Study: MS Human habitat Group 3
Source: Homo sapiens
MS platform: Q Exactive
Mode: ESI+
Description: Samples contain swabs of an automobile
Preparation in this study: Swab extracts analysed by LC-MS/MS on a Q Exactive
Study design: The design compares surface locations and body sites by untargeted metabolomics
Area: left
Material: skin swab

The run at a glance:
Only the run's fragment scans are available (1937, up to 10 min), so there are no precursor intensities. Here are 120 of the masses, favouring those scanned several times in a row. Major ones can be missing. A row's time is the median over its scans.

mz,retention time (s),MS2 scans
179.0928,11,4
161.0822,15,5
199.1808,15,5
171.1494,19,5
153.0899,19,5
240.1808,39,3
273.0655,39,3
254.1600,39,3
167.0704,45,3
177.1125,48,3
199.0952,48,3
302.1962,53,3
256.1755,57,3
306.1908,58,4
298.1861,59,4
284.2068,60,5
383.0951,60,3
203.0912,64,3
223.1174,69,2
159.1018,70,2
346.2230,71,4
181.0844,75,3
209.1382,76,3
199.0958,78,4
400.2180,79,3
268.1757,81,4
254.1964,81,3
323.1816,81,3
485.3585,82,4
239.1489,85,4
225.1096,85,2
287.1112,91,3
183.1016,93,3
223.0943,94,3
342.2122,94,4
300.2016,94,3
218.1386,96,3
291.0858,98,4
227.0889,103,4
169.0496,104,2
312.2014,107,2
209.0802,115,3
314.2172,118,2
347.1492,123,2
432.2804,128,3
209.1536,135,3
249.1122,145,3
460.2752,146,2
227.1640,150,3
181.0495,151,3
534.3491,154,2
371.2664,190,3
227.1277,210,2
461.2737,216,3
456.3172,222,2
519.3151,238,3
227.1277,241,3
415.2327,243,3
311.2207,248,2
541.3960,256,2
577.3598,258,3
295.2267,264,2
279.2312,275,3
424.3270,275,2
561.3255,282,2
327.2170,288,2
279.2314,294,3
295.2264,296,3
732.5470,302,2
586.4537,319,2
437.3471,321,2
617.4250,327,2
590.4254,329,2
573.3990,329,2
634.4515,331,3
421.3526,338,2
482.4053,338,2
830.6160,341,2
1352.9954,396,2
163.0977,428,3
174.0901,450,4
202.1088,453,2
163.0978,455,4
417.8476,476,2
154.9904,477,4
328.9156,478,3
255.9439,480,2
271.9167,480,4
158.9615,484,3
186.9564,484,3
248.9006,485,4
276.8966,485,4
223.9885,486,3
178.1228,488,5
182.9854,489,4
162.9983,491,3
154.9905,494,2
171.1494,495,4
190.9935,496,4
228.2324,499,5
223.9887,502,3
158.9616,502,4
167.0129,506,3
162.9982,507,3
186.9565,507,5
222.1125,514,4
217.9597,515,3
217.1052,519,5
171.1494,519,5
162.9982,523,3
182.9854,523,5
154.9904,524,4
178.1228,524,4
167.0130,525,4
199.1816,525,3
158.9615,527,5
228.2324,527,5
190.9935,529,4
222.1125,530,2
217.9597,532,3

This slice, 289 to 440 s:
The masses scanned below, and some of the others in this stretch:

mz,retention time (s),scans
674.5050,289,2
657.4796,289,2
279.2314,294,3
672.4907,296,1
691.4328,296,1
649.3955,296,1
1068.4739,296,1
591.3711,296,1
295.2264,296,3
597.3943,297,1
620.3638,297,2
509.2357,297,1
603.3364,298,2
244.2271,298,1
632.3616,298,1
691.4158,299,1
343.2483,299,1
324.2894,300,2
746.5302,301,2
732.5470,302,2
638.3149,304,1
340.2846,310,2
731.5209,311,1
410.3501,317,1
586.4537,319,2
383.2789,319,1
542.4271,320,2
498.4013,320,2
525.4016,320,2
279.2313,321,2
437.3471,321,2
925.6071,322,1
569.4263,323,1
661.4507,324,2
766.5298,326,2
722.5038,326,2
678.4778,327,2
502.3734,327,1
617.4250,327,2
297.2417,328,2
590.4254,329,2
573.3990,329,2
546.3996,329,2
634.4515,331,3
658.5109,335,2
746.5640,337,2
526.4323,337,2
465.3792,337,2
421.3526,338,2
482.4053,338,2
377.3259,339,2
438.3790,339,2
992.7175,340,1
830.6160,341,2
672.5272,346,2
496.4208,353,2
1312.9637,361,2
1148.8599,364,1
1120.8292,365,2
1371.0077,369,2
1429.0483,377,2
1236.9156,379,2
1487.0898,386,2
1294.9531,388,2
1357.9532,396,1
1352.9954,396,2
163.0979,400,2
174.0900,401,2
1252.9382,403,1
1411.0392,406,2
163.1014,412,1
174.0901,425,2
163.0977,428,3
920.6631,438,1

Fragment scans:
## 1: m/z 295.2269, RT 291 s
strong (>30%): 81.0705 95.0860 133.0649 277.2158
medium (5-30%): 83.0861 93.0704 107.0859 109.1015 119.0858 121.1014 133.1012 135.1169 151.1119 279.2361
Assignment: Ion C18H31O3+, likely [M+H]+ of C18H30O3; structure open. Estimated probability 0.92.
Peaks:
- 81.0705 C6H9+
- 83.0861 C6H11+
- 93.0704 C7H9+
- 95.0860 C7H11+
- 107.0859 C8H11+
- 109.1015 C8H13+
- 119.0858 C9H11+
- 121.1014 C9H13+
- 133.0649 C9H9O+
- 135.1169 C10H15+
- 151.1119 C10H15O+
- 277.2158 C18H29O2+ loss of H2O

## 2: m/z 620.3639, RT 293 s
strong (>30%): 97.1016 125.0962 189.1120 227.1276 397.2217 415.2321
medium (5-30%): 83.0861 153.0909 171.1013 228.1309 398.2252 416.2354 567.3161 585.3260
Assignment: Best ion formula, uncertain: C30H54NO12+.
Peaks:
- 83.0861 C6H11+
- 97.1016 C7H13+
- 125.0962 C8H13O+
- 153.0909 C9H13O2+
- 171.1013 C9H15O3+
- 189.1120 C9H17O4+
- 227.1276 C12H19O4+
- 397.2217 C21H33O7+
- 415.2321 C21H35O8+
- 567.3161 C30H47O10+ loss of 2 H2O + NH3
- 585.3260 C30H49O11+ loss of H2O + NH3

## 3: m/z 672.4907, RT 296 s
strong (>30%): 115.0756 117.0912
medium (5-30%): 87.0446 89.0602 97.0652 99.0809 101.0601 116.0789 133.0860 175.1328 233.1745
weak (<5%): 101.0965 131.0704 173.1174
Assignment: Ion C33H70NO12+, likely [M+NH4]+ of C33H66O12; structure open. This scan alone may not settle the call. Estimated probability 0.76.
Peaks:
- 87.0446 C4H7O2+
- 89.0602 C4H9O2+
- 97.0652 C6H9O+
- 99.0809 C6H11O+
- 101.0601 C5H9O2+
- 101.0965 C6H13O+
- 115.0756 C6H11O2+
- 117.0912 C6H13O2+
- 131.0704 C6H11O3+
- 173.1174 C9H17O3+
- 175.1328 C9H19O3+
- 233.1745 C12H25O4+
Structure candidates for C33H66O12 [M+NH4]+, most likely first:
- CC(O)COC(C)COC(C)COC(C)COC(C)COC(C)COC(C)COC(C)COC(C)COC(C)COCC1CO1 (in silico): 0.11
- none of these: 0.89

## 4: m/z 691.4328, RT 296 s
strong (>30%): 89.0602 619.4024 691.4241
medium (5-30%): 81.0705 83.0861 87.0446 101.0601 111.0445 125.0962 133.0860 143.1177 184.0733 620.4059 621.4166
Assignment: Fragments with one fitting formula: 125.0962 C8H13O+, 111.0445 C6H7O2+, 101.0601 C5H9O2+, 89.0602 C4H9O2+, 87.0446 C4H7O2+, 83.0861 C6H11+, 81.0705 C6H9+.

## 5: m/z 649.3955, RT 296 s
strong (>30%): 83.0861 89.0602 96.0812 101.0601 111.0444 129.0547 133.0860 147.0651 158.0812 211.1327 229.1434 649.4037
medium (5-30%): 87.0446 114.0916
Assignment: Fragments with one fitting formula: 158.0812 C7H12NO3+, 129.0547 C6H9O3+, 114.0916 C6H12NO+, 111.0444 C6H7O2+, 101.0601 C5H9O2+, 96.0812 C6H10N+, 89.0602 C4H9O2+, 87.0446 C4H7O2+, 83.0861 C6H11+.

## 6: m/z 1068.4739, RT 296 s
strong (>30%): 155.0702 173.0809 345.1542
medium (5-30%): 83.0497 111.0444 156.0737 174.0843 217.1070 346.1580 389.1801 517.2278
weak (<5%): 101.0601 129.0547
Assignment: Fragments with one fitting formula: 155.0702 C8H11O3+, 111.0444 C6H7O2+, 83.0497 C5H7O+.

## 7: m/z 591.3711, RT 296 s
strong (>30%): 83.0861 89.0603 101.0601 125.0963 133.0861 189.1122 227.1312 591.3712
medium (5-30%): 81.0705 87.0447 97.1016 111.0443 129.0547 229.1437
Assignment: Fragments with one fitting formula: 129.0547 C6H9O3+, 125.0963 C8H13O+, 111.0443 C6H7O2+, 101.0601 C5H9O2+, 97.1016 C7H13+, 89.0603 C4H9O2+, 87.0447 C4H7O2+, 83.0861 C6H11+, 81.0705 C6H9+.

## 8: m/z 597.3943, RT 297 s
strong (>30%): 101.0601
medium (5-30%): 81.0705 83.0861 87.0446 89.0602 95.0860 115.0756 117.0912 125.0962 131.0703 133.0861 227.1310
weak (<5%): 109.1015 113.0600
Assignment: Best ion formula, uncertain: C40H53O4+. The call may need more than this one scan. Estimated probability 0.64.
Peaks:
- 81.0705 C6H9+
- 83.0861 C6H11+
- 87.0446 C4H7O2+
- 95.0860 C7H11+
- 101.0601 C5H9O2+
- 109.1015 C8H13+
- 113.0600 C6H9O2+
- 115.0756 C6H11O2+
- 117.0912 C6H13O2+
- 125.0962 C8H13O+
- 131.0703 C6H11O3+

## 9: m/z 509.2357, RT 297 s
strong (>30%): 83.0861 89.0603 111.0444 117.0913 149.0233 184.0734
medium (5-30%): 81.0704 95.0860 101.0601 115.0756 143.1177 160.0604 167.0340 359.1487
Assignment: Fragments with one fitting formula: 117.0913 C6H13O2+, 115.0756 C6H11O2+, 111.0444 C6H7O2+, 101.0601 C5H9O2+, 95.0860 C7H11+, 89.0603 C4H9O2+, 83.0861 C6H11+, 81.0704 C6H9+.

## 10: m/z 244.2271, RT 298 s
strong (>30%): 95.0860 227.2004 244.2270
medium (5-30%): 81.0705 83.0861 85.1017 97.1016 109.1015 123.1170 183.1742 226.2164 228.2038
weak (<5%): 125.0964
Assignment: [M+H]+ of C14H29NO2; a weak lead is N-lauroylethanolamine, CCCCCCCCCCCC(=O)NCCO or something close to it. Estimated probability 0.52.
Peaks:
- 81.0705 C6H9+
- 83.0861 C6H11+
- 85.1017 C6H13+
- 95.0860 C7H11+
- 97.1016 C7H13+
- 109.1015 C8H13+
- 123.1170 C9H15+
- 125.0964 C8H13O+
- 183.1742 C12H23O+ loss of C2H7NO
- 226.2164 C14H28NO+ loss of H2O
- 227.2004 C14H27O2+ loss of NH3
- 244.2270 C14H30NO2+ (precursor)

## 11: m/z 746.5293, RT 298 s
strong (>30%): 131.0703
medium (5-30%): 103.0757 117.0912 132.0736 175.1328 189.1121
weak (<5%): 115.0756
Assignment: Best ion formula, uncertain: C36H76NO14+. This scan alone may not settle the call. Estimated probability 0.57.
Peaks:
- 103.0757 C5H11O2+
- 115.0756 C6H11O2+
- 117.0912 C6H13O2+
- 131.0703 C6H11O3+
- 175.1328 C9H19O3+
- 189.1121 C9H17O4+

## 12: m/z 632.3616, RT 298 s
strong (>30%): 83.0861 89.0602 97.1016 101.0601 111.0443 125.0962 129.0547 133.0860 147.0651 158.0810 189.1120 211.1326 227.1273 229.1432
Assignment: Fragments with one fitting formula: 129.0547 C6H9O3+, 125.0962 C8H13O+, 111.0443 C6H7O2+, 101.0601 C5H9O2+, 97.1016 C7H13+, 89.0602 C4H9O2+, 83.0861 C6H11+.

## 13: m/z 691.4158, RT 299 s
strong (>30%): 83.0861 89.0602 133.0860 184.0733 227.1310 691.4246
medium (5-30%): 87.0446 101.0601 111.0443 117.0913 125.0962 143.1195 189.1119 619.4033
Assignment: Formula candidates: C37H59N2O10+, score 0.22. Fragments with one fitting formula: 125.0962 C8H13O+, 117.0913 C6H13O2+, 111.0443 C6H7O2+, 101.0601 C5H9O2+, 89.0602 C4H9O2+, 87.0446 C4H7O2+, 83.0861 C6H11+.

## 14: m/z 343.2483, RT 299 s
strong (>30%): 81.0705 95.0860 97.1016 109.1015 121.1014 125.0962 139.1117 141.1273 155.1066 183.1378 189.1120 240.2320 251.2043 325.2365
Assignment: Ion C19H35O5+, likely [M+H]+ of C19H34O5; structure open. Estimated probability 0.78.
Peaks:
- 81.0705 C6H9+
- 95.0860 C7H11+
- 97.1016 C7H13+
- 109.1015 C8H13+
- 121.1014 C9H13+
- 125.0962 C8H13O+
- 139.1117 C9H15O+
- 141.1273 C9H17O+
- 155.1066 C9H15O2+
- 183.1378 C11H19O2+
- 189.1120 C9H17O4+

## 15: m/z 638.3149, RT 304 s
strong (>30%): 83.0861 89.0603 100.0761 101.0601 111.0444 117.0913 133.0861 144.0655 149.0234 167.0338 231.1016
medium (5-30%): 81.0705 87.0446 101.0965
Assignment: Formula candidates: C32H48NO12+, score 0.10. Fragments with one fitting formula: 144.0655 C6H10NO3+, 117.0913 C6H13O2+, 111.0444 C6H7O2+, 101.0965 C6H13O+, 101.0601 C5H9O2+, 100.0761 C5H10NO+, 89.0603 C4H9O2+, 87.0446 C4H7O2+, 83.0861 C6H11+, 81.0705 C6H9+.

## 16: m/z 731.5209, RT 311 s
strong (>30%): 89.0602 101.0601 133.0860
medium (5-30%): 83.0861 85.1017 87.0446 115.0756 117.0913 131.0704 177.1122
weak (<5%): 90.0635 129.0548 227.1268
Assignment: Formula candidates: C40H76O9P+, score 0.49. Fragments with one fitting formula: 131.0704 C6H11O3+, 117.0913 C6H13O2+, 115.0756 C6H11O2+, 101.0601 C5H9O2+, 89.0602 C4H9O2+, 87.0446 C4H7O2+, 85.1017 C6H13+, 83.0861 C6H11+.

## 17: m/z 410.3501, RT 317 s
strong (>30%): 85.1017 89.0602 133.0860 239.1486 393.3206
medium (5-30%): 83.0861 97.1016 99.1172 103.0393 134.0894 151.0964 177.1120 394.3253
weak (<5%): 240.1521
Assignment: [M+NH4]+ of C21H44O6; a weak lead is 2-[2-[2-[2-(2-undecoxyethoxy)ethoxy]ethoxy]ethoxy]ethanol, CCCCCCCCCCCOCCOCCOCCOCCOCCO or something close to it. Estimated probability 0.64. Class: Organooxygen compounds.
Peaks:
- 83.0861 C6H11+
- 85.1017 C6H13+
- 97.1016 C7H13+
- 99.1172 C7H15+
- 103.0393 C4H7O3+
- 151.0964 C6H15O4+
- 239.1486 C10H23O6+
- 393.3206 C21H45O6+ loss of NH3

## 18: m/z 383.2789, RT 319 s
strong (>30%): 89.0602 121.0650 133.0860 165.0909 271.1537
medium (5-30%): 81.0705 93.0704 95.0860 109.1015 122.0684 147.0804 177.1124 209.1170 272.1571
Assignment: [M+H]+ of C22H38O5, probably Triton X-45(n=4), CC(C)(C)CC(C)(C)c1ccc(OCCOCCOCCOCCO)cc1. Estimated probability 0.74.
Peaks:
- 81.0705 C6H9+
- 93.0704 C7H9+
- 95.0860 C7H11+
- 109.1015 C8H13+
- 121.0650 C8H9O+
- 147.0804 C10H11O+
- 165.0909 C10H13O2+
- 209.1170 C12H17O3+
- 271.1537 C14H23O5+ (piece *c1ccc(OCCOCCOCCOCCO)cc1)
Structure candidates for C22H38O5 [M+H]+, most likely first:
- Triton X-45(n=4), CC(C)(C)CC(C)(C)c1ccc(OCCOCCOCCOCCO)cc1: 0.74
- none of these: 0.26

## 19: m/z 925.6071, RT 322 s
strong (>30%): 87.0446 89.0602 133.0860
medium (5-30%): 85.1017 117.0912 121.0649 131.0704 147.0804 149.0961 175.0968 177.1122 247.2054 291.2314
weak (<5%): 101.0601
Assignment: [M+H]+ of C47H88O17; best candidate, uncertain: CCCCCCCCCc1ccc(OCCOCCOCCOCCOCCOCCOCCOCCOCCOCCOCCOCCOCCOCCOCCOCCO)cc1. Estimated probability 0.57.
Peaks:
- 85.1017 C6H13+
- 87.0446 C4H7O2+
- 89.0602 C4H9O2+
- 101.0601 C5H9O2+
- 117.0912 C6H13O2+
- 121.0649 C8H9O+
- 131.0704 C6H11O3+
- 147.0804 C10H11O+
- 149.0961 C10H13O+
- 175.0968 C8H15O4+
- 247.2054 C17H27O+
- 291.2314 C19H31O2+
Structure candidates for C47H88O17 [M+H]+, most likely first:
- CCCCCCCCCc1ccc(OCCOCCOCCOCCOCCOCCOCCOCCOCCOCCOCCOCCOCCOCCOCCOCCO)cc1: 0.57
- none of these: 0.43

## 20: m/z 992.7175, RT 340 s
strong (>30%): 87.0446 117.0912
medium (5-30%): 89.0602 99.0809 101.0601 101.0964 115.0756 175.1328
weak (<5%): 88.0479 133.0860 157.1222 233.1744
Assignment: Fragments with one fitting formula: 117.0912 C6H13O2+, 115.0756 C6H11O2+, 101.0964 C6H13O+, 101.0601 C5H9O2+, 99.0809 C6H11O+, 89.0602 C4H9O2+, 87.0446 C4H7O2+.

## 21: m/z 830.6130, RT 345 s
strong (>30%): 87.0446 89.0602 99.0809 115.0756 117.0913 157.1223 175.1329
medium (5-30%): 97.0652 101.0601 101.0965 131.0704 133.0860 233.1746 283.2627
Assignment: Fragments with one fitting formula: 157.1223 C9H17O2+, 131.0704 C6H11O3+, 117.0913 C6H13O2+, 115.0756 C6H11O2+, 101.0965 C6H13O+, 101.0601 C5H9O2+, 99.0809 C6H11O+, 97.0652 C6H9O+, 89.0602 C4H9O2+, 87.0446 C4H7O2+.

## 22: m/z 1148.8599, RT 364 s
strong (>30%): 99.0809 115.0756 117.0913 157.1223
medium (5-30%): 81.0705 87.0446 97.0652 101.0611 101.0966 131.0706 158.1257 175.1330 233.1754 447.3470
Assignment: Fragments with one fitting formula: 157.1223 C9H17O2+, 131.0706 C6H11O3+, 117.0913 C6H13O2+, 115.0756 C6H11O2+, 101.0966 C6H13O+, 99.0809 C6H11O+, 97.0652 C6H9O+, 87.0446 C4H7O2+, 81.0705 C6H9+.

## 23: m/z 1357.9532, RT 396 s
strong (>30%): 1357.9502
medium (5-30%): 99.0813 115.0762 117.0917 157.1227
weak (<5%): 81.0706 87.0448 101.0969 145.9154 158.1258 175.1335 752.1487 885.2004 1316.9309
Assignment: Fragments with one fitting formula: 157.1227 C9H17O2+, 117.0917 C6H13O2+, 115.0762 C6H11O2+, 99.0813 C6H11O+, 87.0448 C4H7O2+, 81.0706 C6H9+.

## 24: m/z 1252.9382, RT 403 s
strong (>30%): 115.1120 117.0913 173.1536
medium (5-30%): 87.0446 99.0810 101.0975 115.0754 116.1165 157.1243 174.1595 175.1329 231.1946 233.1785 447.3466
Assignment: Fragments with one fitting formula: 173.1536 C10H21O2+, 117.0913 C6H13O2+, 115.1120 C7H15O+, 115.0754 C6H11O2+, 99.0810 C6H11O+, 87.0446 C4H7O2+.

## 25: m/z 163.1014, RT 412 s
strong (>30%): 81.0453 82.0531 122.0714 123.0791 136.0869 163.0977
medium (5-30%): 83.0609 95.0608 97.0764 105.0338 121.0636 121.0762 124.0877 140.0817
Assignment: Unknown.

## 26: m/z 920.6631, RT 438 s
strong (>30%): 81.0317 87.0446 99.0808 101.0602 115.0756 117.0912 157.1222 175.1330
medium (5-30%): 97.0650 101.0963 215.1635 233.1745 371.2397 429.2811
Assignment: Fragments with one fitting formula: 157.1222 C9H17O2+, 117.0912 C6H13O2+, 115.0756 C6H11O2+, 101.0963 C6H13O+, 101.0602 C5H9O2+, 99.0808 C6H11O+, 97.0650 C6H9O+, 87.0446 C4H7O2+.

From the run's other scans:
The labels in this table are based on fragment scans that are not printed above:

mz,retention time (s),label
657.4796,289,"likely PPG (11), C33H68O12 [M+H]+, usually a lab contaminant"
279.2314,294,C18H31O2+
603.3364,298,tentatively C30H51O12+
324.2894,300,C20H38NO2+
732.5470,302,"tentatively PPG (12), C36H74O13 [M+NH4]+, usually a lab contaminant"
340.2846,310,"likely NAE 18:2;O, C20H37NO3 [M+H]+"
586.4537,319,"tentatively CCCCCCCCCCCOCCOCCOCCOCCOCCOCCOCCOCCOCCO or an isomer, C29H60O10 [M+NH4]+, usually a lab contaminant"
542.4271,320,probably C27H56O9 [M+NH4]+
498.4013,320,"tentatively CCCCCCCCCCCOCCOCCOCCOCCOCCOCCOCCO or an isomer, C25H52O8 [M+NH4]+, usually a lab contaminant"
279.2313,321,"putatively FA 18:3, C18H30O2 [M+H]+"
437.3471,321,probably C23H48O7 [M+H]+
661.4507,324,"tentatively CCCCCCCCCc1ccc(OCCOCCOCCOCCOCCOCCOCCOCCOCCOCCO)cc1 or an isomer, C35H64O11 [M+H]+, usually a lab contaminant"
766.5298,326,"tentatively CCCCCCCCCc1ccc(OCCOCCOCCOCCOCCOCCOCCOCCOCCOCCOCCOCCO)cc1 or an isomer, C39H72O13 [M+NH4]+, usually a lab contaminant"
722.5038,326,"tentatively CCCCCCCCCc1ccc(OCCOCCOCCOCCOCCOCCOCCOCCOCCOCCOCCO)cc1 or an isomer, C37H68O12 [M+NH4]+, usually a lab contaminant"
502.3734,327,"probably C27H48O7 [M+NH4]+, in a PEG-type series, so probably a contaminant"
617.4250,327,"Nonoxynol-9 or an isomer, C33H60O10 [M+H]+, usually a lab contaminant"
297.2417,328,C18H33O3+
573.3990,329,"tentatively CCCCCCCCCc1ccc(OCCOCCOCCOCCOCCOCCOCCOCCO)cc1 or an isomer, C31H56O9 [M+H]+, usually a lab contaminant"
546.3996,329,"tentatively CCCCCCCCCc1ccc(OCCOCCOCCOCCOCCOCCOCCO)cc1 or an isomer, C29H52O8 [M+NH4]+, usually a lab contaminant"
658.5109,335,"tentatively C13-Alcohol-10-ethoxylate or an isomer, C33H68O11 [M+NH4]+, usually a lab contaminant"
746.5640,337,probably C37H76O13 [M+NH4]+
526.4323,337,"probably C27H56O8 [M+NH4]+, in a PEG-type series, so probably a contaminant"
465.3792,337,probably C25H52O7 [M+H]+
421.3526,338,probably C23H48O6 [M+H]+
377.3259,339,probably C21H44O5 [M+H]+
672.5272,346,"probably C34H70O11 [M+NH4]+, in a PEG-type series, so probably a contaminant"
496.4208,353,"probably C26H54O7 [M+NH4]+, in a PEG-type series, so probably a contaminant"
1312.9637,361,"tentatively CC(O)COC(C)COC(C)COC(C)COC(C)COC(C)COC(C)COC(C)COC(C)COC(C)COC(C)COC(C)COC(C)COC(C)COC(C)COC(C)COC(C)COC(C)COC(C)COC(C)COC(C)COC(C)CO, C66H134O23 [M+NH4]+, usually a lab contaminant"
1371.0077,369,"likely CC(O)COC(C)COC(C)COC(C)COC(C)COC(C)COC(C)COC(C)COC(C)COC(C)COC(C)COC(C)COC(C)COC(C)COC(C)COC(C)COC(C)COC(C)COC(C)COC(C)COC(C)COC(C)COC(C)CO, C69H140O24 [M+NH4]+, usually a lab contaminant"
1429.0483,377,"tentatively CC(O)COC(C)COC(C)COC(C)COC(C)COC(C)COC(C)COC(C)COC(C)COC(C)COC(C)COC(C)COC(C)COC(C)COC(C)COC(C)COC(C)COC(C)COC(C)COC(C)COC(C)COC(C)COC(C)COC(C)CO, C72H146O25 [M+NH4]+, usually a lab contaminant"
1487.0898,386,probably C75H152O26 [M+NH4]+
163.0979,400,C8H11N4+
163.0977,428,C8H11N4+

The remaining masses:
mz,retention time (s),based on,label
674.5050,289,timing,"probably [M+NH4]+ of the molecule that gives 657.4796 (likely PPG (11)), usually a lab contaminant"
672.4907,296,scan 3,probably C33H66O12 [M+NH4]+
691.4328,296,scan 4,unknown
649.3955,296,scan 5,unknown
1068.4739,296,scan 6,unknown
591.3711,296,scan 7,unknown
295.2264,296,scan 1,probably C18H30O3 [M+H]+
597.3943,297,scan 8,tentatively C40H53O4+
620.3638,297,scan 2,tentatively C30H54NO12+
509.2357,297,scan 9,unknown
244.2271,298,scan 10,"tentatively N-lauroylethanolamine or an isomer, C14H29NO2 [M+H]+"
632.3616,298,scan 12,unknown
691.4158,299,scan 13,unknown
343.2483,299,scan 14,probably C19H34O5 [M+H]+
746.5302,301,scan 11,tentatively C36H76NO14+
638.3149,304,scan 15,unknown
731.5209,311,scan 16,unknown
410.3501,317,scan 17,"tentatively 2-[2-[2-[2-(2-undecoxyethoxy)ethoxy]ethoxy]ethoxy]ethanol or an isomer, C21H44O6 [M+NH4]+, usually a lab contaminant"
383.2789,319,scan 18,"likely Triton X-45(n=4), C22H38O5 [M+H]+, usually a lab contaminant"
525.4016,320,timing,probably [M+H]+ of the molecule that gives 542.4271 (C27H56O9)
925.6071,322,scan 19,"tentatively CCCCCCCCCc1ccc(OCCOCCOCCOCCOCCOCCOCCOCCOCCOCCOCCOCCOCCOCCOCCOCCO)cc1, C47H88O17 [M+H]+, usually a lab contaminant"
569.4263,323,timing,"probably [M+H]+ of the molecule that gives 586.4537 (tentatively CCCCCCCCCCCOCCOCCOCCOCCOCCOCCOCCOCCOCCO or an isomer), usually a lab contaminant"
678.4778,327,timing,"probably [M+NH4]+ of the molecule that gives 661.4507 (C35H64O11), usually a lab contaminant"
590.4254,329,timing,"probably [M+NH4]+ of the molecule that gives 573.3990 (tentatively CCCCCCCCCc1ccc(OCCOCCOCCOCCOCCOCCOCCOCCO)cc1 or an isomer), usually a lab contaminant"
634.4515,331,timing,"probably [M+NH4]+ of the molecule that gives 617.4250 (Nonoxynol-9 or an isomer), usually a lab contaminant"
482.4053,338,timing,probably [M+NH4]+ of the molecule that gives 465.3792 (C25H52O7)
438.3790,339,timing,probably [M+NH4]+ of the molecule that gives 421.3526 (C23H48O6)
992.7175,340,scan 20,unknown
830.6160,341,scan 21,unknown
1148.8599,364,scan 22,unknown
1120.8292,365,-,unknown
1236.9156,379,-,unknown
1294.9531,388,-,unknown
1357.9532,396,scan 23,unknown
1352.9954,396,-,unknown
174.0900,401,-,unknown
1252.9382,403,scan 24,unknown
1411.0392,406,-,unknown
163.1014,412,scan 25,unknown
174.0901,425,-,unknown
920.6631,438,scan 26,unknown

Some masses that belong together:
- At 289 s, 2 masses probably come from one molecule, likely PPG (11) (C33H68O12), usually a lab contaminant: 657.4796 [M+H]+ and 674.5050 [M+NH4]+.
- At 319 s, 2 masses probably come from one molecule, tentatively CCCCCCCCCCCOCCOCCOCCOCCOCCOCCOCCOCCOCCO or an isomer (C29H60O10), usually a lab contaminant: 586.4537 [M+NH4]+ and 569.4263 [M+H]+.
- At 320 s, 2 masses probably come from one molecule, C27H56O9: 542.4271 [M+NH4]+ and 525.4016 [M+H]+.
- At 324 s, 2 masses probably come from one molecule, tentatively CCCCCCCCCc1ccc(OCCOCCOCCOCCOCCOCCOCCOCCOCCOCCO)cc1 or an isomer (C35H64O11), usually a lab contaminant: 661.4507 [M+H]+ and 678.4778 [M+NH4]+.
- At 327 s, 2 masses probably come from one molecule, Nonoxynol-9 or an isomer (C33H60O10), usually a lab contaminant: 617.4250 [M+H]+ and 634.4515 [M+NH4]+.
- At 329 s, 2 masses probably come from one molecule, tentatively CCCCCCCCCc1ccc(OCCOCCOCCOCCOCCOCCOCCOCCO)cc1 or an isomer (C31H56O9), usually a lab contaminant: 573.3990 [M+H]+ and 590.4254 [M+NH4]+.
- At 337 s, 2 masses probably come from one molecule, C25H52O7: 465.3792 [M+H]+ and 482.4053 [M+NH4]+.
- At 338 s, 2 masses probably come from one molecule, C23H48O6: 421.3526 [M+H]+ and 438.3790 [M+NH4]+.